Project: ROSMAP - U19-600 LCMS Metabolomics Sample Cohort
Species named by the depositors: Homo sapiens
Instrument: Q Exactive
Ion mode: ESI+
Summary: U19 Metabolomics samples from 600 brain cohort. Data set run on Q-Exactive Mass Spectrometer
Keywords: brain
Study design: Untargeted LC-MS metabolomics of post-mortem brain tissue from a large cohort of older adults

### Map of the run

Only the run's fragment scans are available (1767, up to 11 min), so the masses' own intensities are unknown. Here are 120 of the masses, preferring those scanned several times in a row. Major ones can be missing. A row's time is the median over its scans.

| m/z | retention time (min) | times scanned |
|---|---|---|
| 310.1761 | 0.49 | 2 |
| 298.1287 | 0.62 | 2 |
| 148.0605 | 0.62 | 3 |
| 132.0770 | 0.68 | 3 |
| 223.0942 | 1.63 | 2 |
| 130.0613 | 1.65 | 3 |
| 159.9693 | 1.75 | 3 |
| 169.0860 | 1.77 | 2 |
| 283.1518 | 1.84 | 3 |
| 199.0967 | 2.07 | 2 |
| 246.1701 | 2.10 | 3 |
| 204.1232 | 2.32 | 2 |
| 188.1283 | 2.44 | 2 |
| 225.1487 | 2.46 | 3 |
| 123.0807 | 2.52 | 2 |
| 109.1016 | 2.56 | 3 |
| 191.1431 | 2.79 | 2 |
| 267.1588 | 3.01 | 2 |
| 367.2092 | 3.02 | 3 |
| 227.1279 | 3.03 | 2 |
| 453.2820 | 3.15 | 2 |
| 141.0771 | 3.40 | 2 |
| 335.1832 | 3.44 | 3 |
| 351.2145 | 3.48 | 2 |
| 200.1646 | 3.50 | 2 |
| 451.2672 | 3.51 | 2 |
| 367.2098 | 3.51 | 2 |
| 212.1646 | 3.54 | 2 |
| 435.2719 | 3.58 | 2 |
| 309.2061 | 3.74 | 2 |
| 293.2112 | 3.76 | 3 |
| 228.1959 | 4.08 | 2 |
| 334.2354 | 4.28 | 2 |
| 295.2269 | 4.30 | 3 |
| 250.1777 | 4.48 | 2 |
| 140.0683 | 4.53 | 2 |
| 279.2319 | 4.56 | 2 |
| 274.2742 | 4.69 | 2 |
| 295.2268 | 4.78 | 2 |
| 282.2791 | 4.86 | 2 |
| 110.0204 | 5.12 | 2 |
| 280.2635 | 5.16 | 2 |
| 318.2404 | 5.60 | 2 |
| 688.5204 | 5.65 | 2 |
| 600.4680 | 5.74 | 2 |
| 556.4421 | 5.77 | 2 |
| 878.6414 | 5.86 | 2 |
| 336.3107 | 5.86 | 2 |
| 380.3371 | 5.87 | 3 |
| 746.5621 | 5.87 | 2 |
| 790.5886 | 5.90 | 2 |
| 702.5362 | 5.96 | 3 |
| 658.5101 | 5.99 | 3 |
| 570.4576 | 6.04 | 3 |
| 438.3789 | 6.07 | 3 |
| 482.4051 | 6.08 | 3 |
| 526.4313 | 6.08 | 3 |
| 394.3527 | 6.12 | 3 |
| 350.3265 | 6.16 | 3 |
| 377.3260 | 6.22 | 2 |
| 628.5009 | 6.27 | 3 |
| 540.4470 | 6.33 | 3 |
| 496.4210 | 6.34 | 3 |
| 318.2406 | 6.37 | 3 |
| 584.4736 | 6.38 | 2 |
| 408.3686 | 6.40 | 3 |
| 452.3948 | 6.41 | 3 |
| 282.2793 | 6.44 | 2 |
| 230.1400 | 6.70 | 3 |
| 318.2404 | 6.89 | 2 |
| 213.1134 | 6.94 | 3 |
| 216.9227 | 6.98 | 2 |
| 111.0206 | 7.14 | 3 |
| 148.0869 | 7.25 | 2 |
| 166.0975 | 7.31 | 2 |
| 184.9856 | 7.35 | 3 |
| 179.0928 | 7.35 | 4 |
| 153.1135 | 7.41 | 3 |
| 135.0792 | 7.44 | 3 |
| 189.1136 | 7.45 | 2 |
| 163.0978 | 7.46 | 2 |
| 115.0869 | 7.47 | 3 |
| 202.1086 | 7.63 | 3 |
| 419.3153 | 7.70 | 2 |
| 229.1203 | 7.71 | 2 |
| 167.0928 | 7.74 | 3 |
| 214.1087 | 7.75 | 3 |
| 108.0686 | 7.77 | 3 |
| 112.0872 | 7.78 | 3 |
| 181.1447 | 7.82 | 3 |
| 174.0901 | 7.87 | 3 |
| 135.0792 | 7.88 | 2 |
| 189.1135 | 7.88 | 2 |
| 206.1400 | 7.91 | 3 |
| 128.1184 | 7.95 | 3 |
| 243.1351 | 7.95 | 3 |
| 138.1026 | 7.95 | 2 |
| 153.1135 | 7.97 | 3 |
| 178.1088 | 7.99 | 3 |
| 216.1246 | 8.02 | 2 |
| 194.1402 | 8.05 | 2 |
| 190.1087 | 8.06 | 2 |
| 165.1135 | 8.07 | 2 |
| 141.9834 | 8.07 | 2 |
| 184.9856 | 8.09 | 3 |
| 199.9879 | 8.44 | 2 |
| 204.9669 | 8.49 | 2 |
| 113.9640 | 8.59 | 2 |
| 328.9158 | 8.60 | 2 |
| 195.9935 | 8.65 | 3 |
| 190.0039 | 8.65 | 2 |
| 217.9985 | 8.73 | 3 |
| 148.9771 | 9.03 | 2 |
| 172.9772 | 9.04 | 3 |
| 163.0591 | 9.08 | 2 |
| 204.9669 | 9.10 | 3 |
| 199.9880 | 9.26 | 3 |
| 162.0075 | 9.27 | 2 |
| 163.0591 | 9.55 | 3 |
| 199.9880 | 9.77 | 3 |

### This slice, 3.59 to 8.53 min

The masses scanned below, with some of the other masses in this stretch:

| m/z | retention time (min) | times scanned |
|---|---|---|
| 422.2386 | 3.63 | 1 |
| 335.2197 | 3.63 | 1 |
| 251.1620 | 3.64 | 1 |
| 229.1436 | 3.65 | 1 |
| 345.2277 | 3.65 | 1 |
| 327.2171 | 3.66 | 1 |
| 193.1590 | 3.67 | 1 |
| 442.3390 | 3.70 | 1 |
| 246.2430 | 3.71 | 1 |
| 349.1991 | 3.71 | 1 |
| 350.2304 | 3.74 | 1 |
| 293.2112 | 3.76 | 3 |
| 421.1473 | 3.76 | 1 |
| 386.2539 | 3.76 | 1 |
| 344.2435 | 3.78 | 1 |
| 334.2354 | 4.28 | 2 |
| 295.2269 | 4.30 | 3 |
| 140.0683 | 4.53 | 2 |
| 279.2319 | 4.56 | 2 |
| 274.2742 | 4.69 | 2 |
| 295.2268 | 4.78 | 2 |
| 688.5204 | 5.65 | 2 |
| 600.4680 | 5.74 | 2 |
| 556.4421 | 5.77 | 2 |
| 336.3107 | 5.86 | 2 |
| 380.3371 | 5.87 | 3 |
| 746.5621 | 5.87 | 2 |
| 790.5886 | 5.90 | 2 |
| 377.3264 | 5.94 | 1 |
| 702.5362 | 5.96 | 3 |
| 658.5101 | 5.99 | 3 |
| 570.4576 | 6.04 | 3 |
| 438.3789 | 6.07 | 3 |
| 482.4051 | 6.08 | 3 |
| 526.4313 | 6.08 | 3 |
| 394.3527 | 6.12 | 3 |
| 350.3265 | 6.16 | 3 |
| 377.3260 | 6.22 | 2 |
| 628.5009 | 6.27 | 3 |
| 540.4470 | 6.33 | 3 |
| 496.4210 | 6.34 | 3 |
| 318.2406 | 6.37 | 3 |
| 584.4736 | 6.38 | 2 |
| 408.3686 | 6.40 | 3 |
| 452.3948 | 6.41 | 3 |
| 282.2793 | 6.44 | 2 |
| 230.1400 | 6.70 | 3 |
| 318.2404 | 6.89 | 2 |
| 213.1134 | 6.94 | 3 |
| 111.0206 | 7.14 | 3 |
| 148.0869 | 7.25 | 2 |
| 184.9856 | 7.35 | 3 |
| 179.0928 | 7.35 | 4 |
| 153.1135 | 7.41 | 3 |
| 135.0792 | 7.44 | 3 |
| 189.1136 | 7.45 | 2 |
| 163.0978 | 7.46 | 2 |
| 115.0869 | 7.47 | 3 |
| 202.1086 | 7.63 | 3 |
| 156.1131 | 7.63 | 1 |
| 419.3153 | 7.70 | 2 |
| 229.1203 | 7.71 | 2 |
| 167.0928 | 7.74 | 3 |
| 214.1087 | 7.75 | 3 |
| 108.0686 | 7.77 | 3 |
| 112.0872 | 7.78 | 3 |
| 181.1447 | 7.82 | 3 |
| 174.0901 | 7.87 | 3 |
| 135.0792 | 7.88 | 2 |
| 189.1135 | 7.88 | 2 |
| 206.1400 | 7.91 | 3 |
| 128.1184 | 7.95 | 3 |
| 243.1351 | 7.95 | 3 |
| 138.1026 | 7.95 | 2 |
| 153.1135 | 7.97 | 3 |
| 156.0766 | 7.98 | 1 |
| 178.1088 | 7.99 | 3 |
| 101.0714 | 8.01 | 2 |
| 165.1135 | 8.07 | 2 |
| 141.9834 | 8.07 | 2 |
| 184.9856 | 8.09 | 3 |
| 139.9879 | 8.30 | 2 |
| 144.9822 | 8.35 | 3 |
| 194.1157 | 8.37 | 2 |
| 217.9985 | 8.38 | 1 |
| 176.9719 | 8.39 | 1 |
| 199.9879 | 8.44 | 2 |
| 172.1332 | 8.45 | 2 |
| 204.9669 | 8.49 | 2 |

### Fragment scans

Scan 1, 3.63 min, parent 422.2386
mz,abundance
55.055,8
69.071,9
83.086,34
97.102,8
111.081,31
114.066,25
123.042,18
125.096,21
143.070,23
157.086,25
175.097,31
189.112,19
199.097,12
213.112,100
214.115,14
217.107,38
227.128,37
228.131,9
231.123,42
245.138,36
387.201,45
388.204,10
Best ion formula, uncertain: C19H36NO9+.
Peaks:
55.055 C4H7+
69.071 C5H9+
83.086 C6H11+
97.102 C7H13+
111.081 C7H11O+
125.096 C8H13O+
143.070 C7H11O3+
157.086 C8H13O3+
175.097 C8H15O4+
189.112 C9H17O4+
199.097 C10H15O4+
213.112 C11H17O4+
217.107 C10H17O5+
227.128 C12H19O4+
231.123 C11H19O5+
245.138 C12H21O5+

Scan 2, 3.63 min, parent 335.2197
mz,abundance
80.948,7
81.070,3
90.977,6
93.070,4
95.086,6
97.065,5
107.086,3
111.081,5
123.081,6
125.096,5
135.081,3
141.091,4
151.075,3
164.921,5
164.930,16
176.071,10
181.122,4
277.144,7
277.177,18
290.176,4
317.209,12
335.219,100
The ion is C18H32NaO4+. This scan alone may not settle the call.

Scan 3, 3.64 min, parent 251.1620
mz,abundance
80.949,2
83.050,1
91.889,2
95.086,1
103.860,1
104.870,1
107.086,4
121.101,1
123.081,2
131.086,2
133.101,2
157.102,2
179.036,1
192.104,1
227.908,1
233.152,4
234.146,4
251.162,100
Best ion formula, uncertain: C13H24NaO3+. This scan alone may not settle the call.
Peaks:
83.050 C5H7O+
95.086 C7H11+
107.086 C8H11+
121.101 C9H13+
123.081 C8H11O+
131.086 C10H11+
133.101 C10H13+
233.152 C13H22NaO2+
251.162 precursor

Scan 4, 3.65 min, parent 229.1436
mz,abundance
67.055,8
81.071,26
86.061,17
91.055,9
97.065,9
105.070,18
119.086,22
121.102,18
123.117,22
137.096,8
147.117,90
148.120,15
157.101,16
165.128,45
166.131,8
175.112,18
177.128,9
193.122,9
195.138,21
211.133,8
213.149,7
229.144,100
Probably FA 12:2;O2, C12H20O4, as [M+H]+.
Peaks:
67.055 C5H7+
81.071 C6H9+
91.055 C7H7+
97.065 C6H9O+
105.070 C8H9+
119.086 C9H11+
121.102 C9H13+
123.117 C9H15+
137.096 C9H13O+
147.117 C11H15+
157.101 C12H13+
165.128 C11H17O+
175.112 C12H15O+
193.122 C12H17O2+
211.133 C12H19O3+
229.144 precursor

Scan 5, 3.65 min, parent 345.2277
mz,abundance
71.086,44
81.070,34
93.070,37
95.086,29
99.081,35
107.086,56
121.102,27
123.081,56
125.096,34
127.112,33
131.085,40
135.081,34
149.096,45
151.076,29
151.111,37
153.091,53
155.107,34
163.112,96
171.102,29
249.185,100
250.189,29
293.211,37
Best ion formula, uncertain: C18H33O6+.
Peaks:
71.086 C5H11+
81.070 C6H9+
93.070 C7H9+
95.086 C7H11+
99.081 C6H11O+
107.086 C8H11+
121.102 C9H13+
123.081 C8H11O+
125.096 C8H13O+
127.112 C8H15O+
131.085 C10H11+
135.081 C9H11O+
149.096 C10H13O+
151.076 C9H11O2+
151.111 C10H15O+
153.091 C9H13O2+
155.107 C9H15O2+
163.112 C11H15O+
171.102 C9H15O3+
249.185 C16H25O2+

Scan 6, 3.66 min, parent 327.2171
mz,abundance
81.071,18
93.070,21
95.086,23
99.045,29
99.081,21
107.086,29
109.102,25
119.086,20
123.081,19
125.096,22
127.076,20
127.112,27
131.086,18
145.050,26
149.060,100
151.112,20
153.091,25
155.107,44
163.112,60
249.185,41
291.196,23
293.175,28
C18H31O5+; most likely C18H30O5 as [M+H]+. No structure assigned.
Peaks:
81.071 C6H9+
93.070 C7H9+
95.086 C7H11+
99.045 C5H7O2+
99.081 C6H11O+
107.086 C8H11+
109.102 C8H13+
119.086 C9H11+
123.081 C8H11O+
125.096 C8H13O+
127.076 C7H11O2+
127.112 C8H15O+
131.086 C10H11+
145.050 C6H9O4+
149.060 C9H9O2+
151.112 C10H15O+
153.091 C9H13O2+
155.107 C9H15O2+
163.112 C11H15O+
249.185 C16H25O2+
291.196 C18H27O3+
293.175 C17H25O4+

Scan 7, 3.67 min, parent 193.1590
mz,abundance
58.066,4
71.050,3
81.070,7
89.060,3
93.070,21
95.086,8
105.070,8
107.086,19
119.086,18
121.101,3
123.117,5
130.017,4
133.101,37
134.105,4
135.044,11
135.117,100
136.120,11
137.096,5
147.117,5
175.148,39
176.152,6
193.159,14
C13H21O+; most likely C13H20O as [M+H]+. No structure assigned.
Peaks:
81.070 C6H9+
93.070 C7H9+
95.086 C7H11+
105.070 C8H9+
107.086 C8H11+
119.086 C9H11+
123.117 C9H15+
133.101 C10H13+
135.117 C10H15+
137.096 C9H13O+
147.117 C11H15+
175.148 C13H19+
193.159 precursor
Chance of each structure for C13H20O [M+H]+:
0.10 Ionone, CC(=O)C=CC1C(C)=CCCC1(C)C
0.05 1-(3-methyl-6-prop-1-en-2-ylcyclohex-2-en-1-yl)propan-2-one, C=C(C)C1CCC(C)=CC1CC(C)=O
0.04 pseudoionone, CC(=O)C=CC=C(C)CCC=C(C)C
0.81 none of these

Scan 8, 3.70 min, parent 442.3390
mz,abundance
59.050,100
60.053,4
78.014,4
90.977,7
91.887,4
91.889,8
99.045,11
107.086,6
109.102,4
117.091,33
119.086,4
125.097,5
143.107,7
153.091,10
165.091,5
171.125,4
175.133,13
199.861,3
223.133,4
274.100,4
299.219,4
Likely PPG (7), CC(O)COC(C)COC(C)COC(C)COC(C)COC(C)COC(C)CO (C21H44O8, [M+NH4]+).
Peaks:
59.050 C3H7O+
99.045 C5H7O2+
107.086 C8H11+
117.091 C6H13O2+
125.097 C8H13O+
143.107 C8H15O2+
153.091 C9H13O2+
165.091 C10H13O2+
175.133 C9H19O3+
223.133 C13H19O3+
Chance of each structure for C21H44O8 [M+NH4]+:
0.80 PPG (7), CC(O)COC(C)COC(C)COC(C)COC(C)COC(C)COC(C)CO
0.20 none of these

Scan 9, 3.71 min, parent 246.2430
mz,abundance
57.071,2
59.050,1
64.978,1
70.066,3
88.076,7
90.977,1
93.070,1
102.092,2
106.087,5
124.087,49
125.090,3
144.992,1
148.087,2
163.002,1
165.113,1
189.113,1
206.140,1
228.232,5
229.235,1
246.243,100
The ion is C14H32NO2+.

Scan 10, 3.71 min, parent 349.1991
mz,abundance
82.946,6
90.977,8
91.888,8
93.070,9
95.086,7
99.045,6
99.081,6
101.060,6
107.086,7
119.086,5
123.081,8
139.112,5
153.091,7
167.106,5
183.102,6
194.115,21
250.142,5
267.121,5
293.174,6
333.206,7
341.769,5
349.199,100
Elutes with scan 6, and the two masses fit one molecule, C18H30O5, as [M+H]+ there and [M+Na]+ here. So this ion is probably C18H30NaO5+.
Peaks:
93.070 C7H9+
95.086 C7H11+
99.045 C5H7O2+
99.081 C6H11O+
101.060 C5H9O2+
107.086 C8H11+
119.086 C9H11+
123.081 C8H11O+
139.112 C9H15O+
153.091 C9H13O2+
167.106 C10H15O2+
183.102 C10H15O3+
267.121 C12H20NaO5+
293.174 C15H26NaO4+
349.199 precursor

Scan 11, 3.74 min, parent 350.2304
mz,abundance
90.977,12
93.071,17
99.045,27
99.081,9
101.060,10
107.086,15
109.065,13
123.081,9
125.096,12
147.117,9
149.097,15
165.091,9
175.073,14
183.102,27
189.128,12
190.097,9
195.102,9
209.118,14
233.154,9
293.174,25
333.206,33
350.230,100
The ion is C18H33NNaO4+. This scan alone may not settle the call.
Peaks:
93.071 C7H9+
99.045 C5H7O2+
99.081 C6H11O+
101.060 C5H9O2+
107.086 C8H11+
109.065 C7H9O+
123.081 C8H11O+
125.096 C8H13O+
147.117 C11H15+
149.097 C10H13O+
165.091 C10H13O2+
175.073 C9H12NaO2+
183.102 C10H15O3+
189.128 C13H17O+
195.102 C11H15O3+
209.118 C12H17O3+
233.154 C15H21O2+
293.174 C15H26NaO4+
350.230 precursor

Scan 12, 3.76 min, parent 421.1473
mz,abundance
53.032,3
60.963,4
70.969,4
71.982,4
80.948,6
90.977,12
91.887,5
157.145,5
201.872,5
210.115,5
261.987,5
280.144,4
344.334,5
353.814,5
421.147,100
The ion is C19H26NaO9+. Another ion of the same compound would help confirm this.

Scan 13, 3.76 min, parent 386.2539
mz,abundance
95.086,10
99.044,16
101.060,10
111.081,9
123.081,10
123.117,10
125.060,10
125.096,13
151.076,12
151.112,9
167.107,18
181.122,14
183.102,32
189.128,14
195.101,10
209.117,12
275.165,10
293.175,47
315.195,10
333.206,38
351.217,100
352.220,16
Best ion formula, uncertain: C20H36NO6+.
Peaks:
95.086 C7H11+
99.044 C5H7O2+
101.060 C5H9O2+
111.081 C7H11O+
123.081 C8H11O+
123.117 C9H15+
125.060 C7H9O2+
125.096 C8H13O+
151.076 C9H11O2+
151.112 C10H15O+
167.107 C10H15O2+
181.122 C11H17O2+
183.102 C10H15O3+
189.128 C13H17O+
195.101 C11H15O3+
209.117 C12H17O3+
275.165 C17H23O3+
293.175 C17H25O4+
333.206 C20H29O4+
351.217 C20H31O5+

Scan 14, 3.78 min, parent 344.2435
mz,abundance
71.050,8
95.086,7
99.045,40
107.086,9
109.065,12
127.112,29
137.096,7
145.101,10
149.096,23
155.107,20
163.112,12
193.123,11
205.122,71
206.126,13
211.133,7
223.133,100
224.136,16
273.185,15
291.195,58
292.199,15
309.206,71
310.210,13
C18H34NO5+; most likely C18H30O5 as [M+NH4]+. No structure assigned.
Peaks:
71.050 C4H7O+
95.086 C7H11+
99.045 C5H7O2+
107.086 C8H11+
109.065 C7H9O+
127.112 C8H15O+
137.096 C9H13O+
145.101 C11H13+
149.096 C10H13O+
155.107 C9H15O2+
163.112 C11H15O+
211.133 C12H19O3+
273.185 C18H25O2+
291.195 C18H27O3+
309.206 C18H29O4+

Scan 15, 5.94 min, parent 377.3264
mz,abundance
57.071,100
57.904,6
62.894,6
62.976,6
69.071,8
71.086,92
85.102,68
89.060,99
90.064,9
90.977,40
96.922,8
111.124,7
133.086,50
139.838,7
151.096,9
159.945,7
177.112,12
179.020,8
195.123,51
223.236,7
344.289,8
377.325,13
Tentatively 2-[2-[2-(2-tridecoxyethoxy)ethoxy]ethoxy]ethanol, CCCCCCCCCCCCCOCCOCCOCCOCCO or a related isomer (C21H44O5, [M+H]+). Class: Organooxygen compounds.
Peaks:
57.071 C4H9+
69.071 C5H9+
71.086 C5H11+
85.102 C6H13+
151.096 C6H15O4+
195.123 C8H19O5+
377.325 precursor

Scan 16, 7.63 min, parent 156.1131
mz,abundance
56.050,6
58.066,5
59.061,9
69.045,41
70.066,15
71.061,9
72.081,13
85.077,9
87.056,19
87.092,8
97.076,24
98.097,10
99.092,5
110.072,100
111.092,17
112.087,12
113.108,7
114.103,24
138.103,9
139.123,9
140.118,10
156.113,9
C7H14N3O+; most likely C7H13N3O as [M+H]+. No structure assigned.
Peaks:
56.050 C3H6N+
58.066 C3H8N+
59.061 C2H7N2+
69.045 C3H5N2+
70.066 C4H8N+
71.061 C3H7N2+
72.081 C4H10N+
85.077 C4H9N2+
87.056 C3H7N2O+
87.092 C4H11N2+
97.076 C5H9N2+
98.097 C6H12N+
99.092 C5H11N2+
110.072 C5H8N3+
111.092 C6H11N2+
112.087 C5H10N3+
113.108 C6H13N2+
114.103 C5H12N3+
138.103 C7H12N3+
156.113 precursor

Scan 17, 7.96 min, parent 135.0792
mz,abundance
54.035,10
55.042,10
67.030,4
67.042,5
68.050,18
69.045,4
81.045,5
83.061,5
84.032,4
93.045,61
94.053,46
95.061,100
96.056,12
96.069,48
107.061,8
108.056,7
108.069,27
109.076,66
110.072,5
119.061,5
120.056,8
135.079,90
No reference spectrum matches. No formula scored well. Neutral losses: HCN to 108.069. By mass alone: 120.056 C6H6N3+, 108.056 C5H6N3+, 107.061 C6H7N2+, 96.056 C4H6N3+, 95.061 C5H7N2+, 93.045 C5H5N2+, 83.061 C4H7N2+, 81.045 C4H5N2+.

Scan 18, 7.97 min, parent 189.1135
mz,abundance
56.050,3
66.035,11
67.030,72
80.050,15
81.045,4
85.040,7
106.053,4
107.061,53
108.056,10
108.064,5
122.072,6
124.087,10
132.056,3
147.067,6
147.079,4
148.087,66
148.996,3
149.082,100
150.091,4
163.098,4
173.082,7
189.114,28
Best ion formula, uncertain: C10H13N4+.
Peaks:
66.035 C4H4N+
67.030 C3H3N2+
80.050 C5H6N+
107.061 C6H7N2+
108.056 C5H6N3+
122.072 C6H8N3+
124.087 C6H10N3+
147.067 C7H7N4+
148.087 C8H10N3+
149.082 C7H9N4+
163.098 C8H11N4+
173.082 C9H9N4+
189.114 precursor

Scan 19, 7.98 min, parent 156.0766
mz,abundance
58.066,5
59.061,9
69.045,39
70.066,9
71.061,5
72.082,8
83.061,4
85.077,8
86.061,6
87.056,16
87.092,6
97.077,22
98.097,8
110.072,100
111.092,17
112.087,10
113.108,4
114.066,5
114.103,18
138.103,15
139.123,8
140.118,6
Tentatively histidine, NC(Cc1c[nH]cn1)C(=O)O (C6H9N3O2, [M+H]+).
Peaks:
58.066 C3H8N+
59.061 C2H7N2+
69.045 C3H5N2+
70.066 C4H8N+
71.061 C3H7N2+
72.082 C4H10N+
83.061 C4H7N2+
85.077 C4H9N2+
86.061 C4H8NO+
87.056 C3H7N2O+
97.077 C5H9N2+
110.072 C5H8N3+
112.087 C5H10N3+
114.066 C4H8N3O+
Chance of each structure for C6H9N3O2 [M+H]+:
0.63 histidine, NC(Cc1c[nH]cn1)C(=O)O
0.37 none of these

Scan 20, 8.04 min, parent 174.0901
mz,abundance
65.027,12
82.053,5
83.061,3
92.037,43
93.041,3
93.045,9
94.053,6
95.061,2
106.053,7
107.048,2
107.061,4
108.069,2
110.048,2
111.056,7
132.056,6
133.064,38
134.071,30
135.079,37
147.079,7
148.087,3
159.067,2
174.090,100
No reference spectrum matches. No formula scored well. Neutral losses: HCN to 147.079. By mass alone: 134.071 C7H8N3+, 132.056 C7H6N3+, 107.061 C6H7N2+, 95.061 C5H7N2+.

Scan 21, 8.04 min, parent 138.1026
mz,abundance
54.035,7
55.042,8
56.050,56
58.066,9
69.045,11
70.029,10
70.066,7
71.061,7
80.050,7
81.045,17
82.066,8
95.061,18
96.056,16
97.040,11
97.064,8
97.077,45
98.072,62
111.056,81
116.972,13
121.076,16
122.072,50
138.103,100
The ion is C7H12N3+.
Peaks:
54.035 C3H4N+
56.050 C3H6N+
58.066 C3H8N+
69.045 C3H5N2+
70.066 C4H8N+
71.061 C3H7N2+
80.050 C5H6N+
81.045 C4H5N2+
82.066 C5H8N+
95.061 C5H7N2+
96.056 C4H6N3+
97.077 C5H9N2+
98.072 C4H8N3+
121.076 C7H9N2+
122.072 C6H8N3+
138.103 precursor

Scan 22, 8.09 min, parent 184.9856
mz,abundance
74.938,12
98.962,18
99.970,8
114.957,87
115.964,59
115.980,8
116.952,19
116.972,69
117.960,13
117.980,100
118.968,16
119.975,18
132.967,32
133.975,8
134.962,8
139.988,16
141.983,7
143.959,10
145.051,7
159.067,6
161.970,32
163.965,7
Likely inorganic or metal-containing ion.

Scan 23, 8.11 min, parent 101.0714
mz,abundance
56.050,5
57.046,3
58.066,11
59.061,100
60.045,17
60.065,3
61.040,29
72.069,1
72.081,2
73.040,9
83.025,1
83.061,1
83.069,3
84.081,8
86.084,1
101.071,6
Best ion formula, uncertain: C4H9N2O+.
Peaks:
56.050 C3H6N+
58.066 C3H8N+
59.061 C2H7N2+
60.045 C2H6NO+
73.040 C2H5N2O+
101.071 precursor

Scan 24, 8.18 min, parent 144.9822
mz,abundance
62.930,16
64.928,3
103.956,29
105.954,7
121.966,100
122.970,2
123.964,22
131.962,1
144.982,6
Likely inorganic or metal-containing ion.

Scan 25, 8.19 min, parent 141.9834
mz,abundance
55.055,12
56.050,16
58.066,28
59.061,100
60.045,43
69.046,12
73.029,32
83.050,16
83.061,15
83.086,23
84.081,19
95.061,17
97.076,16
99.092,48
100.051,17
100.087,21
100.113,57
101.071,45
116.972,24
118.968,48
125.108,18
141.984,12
Likely inorganic or metal-containing ion. This scan alone may not settle the call.

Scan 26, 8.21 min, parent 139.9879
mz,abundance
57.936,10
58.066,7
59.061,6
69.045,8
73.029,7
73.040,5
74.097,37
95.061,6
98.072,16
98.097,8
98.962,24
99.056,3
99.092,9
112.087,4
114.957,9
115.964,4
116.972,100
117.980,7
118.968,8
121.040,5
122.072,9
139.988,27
Reads as nickel adduct ion (NiC4H6N2+).

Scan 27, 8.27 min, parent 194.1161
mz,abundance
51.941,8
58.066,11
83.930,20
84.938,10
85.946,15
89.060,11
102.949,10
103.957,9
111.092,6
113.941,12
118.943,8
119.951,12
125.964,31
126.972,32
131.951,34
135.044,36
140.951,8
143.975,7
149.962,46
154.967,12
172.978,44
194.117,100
Likely inorganic or metal-containing ion. This scan alone may not settle the call.

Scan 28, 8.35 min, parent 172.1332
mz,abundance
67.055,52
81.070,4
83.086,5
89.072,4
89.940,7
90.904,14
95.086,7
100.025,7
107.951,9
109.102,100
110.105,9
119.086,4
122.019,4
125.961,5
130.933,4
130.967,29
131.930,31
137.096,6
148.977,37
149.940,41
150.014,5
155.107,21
C9H18NO2+; most likely C9H14O2 as [M+NH4]+. No structure assigned. This scan alone may not settle the call.
Peaks:
67.055 C5H7+
81.070 C6H9+
83.086 C6H11+
95.086 C7H11+
109.102 C8H13+
119.086 C9H11+
137.096 C9H13O+
155.107 C9H15O2+

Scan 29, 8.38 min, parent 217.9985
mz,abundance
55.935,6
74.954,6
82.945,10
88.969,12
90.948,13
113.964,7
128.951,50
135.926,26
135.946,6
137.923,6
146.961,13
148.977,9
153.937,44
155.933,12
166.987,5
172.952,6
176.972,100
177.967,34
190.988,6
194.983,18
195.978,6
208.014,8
Likely inorganic or metal-containing ion.

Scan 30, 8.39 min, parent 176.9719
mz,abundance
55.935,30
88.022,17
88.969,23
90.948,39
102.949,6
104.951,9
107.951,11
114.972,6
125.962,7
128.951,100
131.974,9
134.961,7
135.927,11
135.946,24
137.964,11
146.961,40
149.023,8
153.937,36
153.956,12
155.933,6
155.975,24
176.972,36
Likely inorganic or metal-containing ion.

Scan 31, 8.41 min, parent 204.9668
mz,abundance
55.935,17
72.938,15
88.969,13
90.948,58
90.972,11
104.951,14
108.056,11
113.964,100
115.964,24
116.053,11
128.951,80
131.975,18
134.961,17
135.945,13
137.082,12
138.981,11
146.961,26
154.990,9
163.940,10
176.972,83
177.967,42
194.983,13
Likely inorganic or metal-containing ion.

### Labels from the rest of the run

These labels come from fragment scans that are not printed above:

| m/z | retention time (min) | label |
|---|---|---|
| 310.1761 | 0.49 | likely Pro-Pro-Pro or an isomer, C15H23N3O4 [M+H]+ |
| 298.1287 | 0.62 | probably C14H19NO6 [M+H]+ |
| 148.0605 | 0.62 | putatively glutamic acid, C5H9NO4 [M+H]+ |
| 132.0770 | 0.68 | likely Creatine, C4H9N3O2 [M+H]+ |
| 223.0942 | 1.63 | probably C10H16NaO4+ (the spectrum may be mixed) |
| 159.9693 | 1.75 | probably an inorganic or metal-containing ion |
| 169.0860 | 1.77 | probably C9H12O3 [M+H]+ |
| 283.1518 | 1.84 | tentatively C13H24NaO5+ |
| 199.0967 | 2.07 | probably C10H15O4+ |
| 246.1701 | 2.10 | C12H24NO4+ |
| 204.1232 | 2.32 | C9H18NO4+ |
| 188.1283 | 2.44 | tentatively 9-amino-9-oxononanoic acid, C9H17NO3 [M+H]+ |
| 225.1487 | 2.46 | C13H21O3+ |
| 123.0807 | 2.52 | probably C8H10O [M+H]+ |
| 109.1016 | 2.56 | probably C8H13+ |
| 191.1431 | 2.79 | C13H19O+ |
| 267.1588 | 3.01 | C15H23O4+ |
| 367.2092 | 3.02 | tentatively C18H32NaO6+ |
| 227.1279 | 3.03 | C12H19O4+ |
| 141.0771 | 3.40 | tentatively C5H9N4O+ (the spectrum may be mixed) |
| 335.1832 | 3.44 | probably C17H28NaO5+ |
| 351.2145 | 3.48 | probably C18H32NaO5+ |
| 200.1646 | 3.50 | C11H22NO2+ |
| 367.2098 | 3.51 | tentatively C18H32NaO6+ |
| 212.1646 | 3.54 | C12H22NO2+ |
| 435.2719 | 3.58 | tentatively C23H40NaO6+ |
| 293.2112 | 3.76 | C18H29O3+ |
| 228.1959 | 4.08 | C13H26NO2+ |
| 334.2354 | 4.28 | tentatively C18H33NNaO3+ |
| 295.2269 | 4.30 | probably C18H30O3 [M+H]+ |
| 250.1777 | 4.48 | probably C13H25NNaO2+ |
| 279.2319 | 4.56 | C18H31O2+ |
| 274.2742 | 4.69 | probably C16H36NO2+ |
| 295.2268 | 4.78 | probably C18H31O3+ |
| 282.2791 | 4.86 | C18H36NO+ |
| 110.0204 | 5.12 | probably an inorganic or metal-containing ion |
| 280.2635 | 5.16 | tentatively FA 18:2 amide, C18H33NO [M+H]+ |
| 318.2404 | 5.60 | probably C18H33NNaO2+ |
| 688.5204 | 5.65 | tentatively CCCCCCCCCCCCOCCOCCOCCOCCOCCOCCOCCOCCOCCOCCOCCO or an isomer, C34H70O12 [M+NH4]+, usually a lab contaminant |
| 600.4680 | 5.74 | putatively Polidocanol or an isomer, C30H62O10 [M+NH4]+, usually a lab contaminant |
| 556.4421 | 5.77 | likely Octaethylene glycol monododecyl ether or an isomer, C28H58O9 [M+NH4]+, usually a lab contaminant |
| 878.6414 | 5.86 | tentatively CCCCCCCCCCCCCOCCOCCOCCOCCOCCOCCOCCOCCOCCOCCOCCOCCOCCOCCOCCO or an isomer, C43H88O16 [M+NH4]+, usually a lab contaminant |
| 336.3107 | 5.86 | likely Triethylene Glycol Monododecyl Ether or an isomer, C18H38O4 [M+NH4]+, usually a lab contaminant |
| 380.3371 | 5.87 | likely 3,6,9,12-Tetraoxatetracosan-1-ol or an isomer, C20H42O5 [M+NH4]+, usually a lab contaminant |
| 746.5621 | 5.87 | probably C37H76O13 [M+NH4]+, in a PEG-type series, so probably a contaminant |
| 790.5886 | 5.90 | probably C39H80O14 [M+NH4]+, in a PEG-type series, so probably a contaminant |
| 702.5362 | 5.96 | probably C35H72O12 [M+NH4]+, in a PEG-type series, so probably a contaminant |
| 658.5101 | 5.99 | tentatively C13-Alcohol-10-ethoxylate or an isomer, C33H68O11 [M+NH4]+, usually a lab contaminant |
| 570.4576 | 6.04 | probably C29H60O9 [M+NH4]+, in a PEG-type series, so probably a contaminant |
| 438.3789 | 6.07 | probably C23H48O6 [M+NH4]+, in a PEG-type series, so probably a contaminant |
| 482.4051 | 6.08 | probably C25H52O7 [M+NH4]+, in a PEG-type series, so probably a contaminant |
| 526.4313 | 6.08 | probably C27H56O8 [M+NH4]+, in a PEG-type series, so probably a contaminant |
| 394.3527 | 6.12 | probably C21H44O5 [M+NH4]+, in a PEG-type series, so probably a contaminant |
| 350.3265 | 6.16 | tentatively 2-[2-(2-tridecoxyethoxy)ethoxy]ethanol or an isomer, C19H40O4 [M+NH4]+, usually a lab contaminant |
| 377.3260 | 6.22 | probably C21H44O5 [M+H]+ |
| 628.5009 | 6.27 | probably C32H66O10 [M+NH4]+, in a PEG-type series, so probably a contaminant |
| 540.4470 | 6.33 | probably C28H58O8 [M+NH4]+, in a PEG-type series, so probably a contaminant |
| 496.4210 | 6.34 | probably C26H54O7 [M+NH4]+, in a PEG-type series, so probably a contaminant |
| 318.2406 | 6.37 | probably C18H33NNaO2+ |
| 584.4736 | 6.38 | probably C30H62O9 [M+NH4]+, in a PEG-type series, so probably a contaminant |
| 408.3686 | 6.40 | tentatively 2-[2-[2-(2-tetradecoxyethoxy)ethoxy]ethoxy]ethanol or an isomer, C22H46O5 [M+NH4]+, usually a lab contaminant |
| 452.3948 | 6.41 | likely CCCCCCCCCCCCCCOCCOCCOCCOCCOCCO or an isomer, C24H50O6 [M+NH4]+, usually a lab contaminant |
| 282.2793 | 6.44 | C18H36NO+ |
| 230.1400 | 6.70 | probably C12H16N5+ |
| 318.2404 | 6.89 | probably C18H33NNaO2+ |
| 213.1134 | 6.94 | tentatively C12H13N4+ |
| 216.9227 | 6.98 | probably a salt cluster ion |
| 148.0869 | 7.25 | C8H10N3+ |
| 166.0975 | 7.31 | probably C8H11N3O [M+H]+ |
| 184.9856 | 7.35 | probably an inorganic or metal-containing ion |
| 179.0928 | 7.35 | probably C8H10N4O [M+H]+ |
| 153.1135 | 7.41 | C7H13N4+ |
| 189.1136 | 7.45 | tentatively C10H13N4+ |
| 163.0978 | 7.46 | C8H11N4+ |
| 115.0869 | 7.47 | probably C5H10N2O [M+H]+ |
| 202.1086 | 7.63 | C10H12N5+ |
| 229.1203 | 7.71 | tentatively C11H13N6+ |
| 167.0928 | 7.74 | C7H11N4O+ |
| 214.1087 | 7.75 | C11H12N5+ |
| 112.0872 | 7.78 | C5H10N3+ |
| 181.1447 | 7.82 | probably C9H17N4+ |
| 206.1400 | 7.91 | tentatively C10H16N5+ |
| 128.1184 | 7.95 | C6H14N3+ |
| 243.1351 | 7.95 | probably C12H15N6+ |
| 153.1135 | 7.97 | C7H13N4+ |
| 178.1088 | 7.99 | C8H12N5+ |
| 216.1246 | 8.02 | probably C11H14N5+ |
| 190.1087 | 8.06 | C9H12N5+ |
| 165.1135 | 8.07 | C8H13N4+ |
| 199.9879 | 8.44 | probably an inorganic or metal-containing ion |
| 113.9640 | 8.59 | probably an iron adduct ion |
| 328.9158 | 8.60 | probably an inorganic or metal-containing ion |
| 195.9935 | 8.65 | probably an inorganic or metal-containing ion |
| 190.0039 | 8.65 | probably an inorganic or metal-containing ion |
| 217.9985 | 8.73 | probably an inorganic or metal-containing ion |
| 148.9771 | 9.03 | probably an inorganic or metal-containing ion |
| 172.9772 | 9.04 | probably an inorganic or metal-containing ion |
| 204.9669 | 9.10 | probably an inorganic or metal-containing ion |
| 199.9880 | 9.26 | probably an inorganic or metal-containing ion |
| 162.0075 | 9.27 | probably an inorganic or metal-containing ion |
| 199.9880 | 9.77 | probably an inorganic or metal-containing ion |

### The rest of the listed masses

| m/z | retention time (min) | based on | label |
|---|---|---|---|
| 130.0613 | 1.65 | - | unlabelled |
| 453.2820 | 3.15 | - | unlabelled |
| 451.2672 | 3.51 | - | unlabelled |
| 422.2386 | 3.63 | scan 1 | tentatively C19H36NO9+ |
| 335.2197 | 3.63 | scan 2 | probably C18H32NaO4+ |
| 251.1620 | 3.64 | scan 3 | tentatively C13H24NaO3+ |
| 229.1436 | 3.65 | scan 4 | likely FA 12:2;O2, C12H20O4 [M+H]+ |
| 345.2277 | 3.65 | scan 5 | tentatively C18H33O6+ |
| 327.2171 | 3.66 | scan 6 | probably C18H30O5 [M+H]+ |
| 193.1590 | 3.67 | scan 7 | probably C13H20O [M+H]+ |
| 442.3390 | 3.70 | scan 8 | likely PPG (7), C21H44O8 [M+NH4]+, usually a lab contaminant |
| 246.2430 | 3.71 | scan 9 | probably C14H32NO2+ |
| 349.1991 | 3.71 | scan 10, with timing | probably [M+Na]+ of the molecule that gives 344.2435 (C18H30O5) |
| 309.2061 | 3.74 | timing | probably [M+H-H2O]+ of the molecule that gives 344.2435 (C18H30O5) |
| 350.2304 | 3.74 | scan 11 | probably C18H33NNaO4+ |
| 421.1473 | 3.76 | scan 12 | probably C19H26NaO9+ |
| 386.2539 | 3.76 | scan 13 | tentatively C20H36NO6+ |
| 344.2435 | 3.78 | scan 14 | probably C18H30O5 [M+NH4]+ |
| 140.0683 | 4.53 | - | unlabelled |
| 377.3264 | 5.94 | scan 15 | tentatively 2-[2-[2-(2-tridecoxyethoxy)ethoxy]ethoxy]ethanol or an isomer, C21H44O5 [M+H]+, usually a lab contaminant |
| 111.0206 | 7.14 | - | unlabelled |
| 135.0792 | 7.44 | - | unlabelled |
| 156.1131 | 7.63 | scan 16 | probably C7H13N3O [M+H]+ |
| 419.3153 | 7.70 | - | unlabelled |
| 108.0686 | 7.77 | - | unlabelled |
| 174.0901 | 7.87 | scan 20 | unlabelled |
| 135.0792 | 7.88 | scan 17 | unlabelled |
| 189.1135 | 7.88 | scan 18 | tentatively C10H13N4+ |
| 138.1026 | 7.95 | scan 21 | C7H12N3+ |
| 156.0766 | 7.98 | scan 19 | tentatively histidine, C6H9N3O2 [M+H]+ |
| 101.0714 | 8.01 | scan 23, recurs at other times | tentatively C4H9N2O+ (perhaps background, or a peak's tail) |
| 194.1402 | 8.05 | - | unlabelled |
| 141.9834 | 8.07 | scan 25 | probably an inorganic or metal-containing ion |
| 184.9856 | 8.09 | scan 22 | probably an inorganic or metal-containing ion |
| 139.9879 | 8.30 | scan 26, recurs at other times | probably a nickel adduct ion (perhaps background, or a peak's tail) |
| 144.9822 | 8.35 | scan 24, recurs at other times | probably an inorganic or metal-containing ion (perhaps background, or a peak's tail) |
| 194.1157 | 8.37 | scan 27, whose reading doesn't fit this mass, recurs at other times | unlabelled (perhaps background, or a peak's tail) |
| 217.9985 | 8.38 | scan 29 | probably an inorganic or metal-containing ion |
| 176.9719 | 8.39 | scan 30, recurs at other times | probably an inorganic or metal-containing ion (perhaps background, or a peak's tail) |
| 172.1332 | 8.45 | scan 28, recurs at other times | probably C9H14O2 [M+NH4]+ (perhaps background, or a peak's tail) |
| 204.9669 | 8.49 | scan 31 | probably an inorganic or metal-containing ion |
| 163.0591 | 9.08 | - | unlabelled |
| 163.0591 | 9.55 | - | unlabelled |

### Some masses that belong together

- At 3.78 min, 3 masses probably come from one molecule, C18H30O5: 344.2435 [M+NH4]+, 349.1991 [M+Na]+ and 309.2061 [M+H-H2O]+.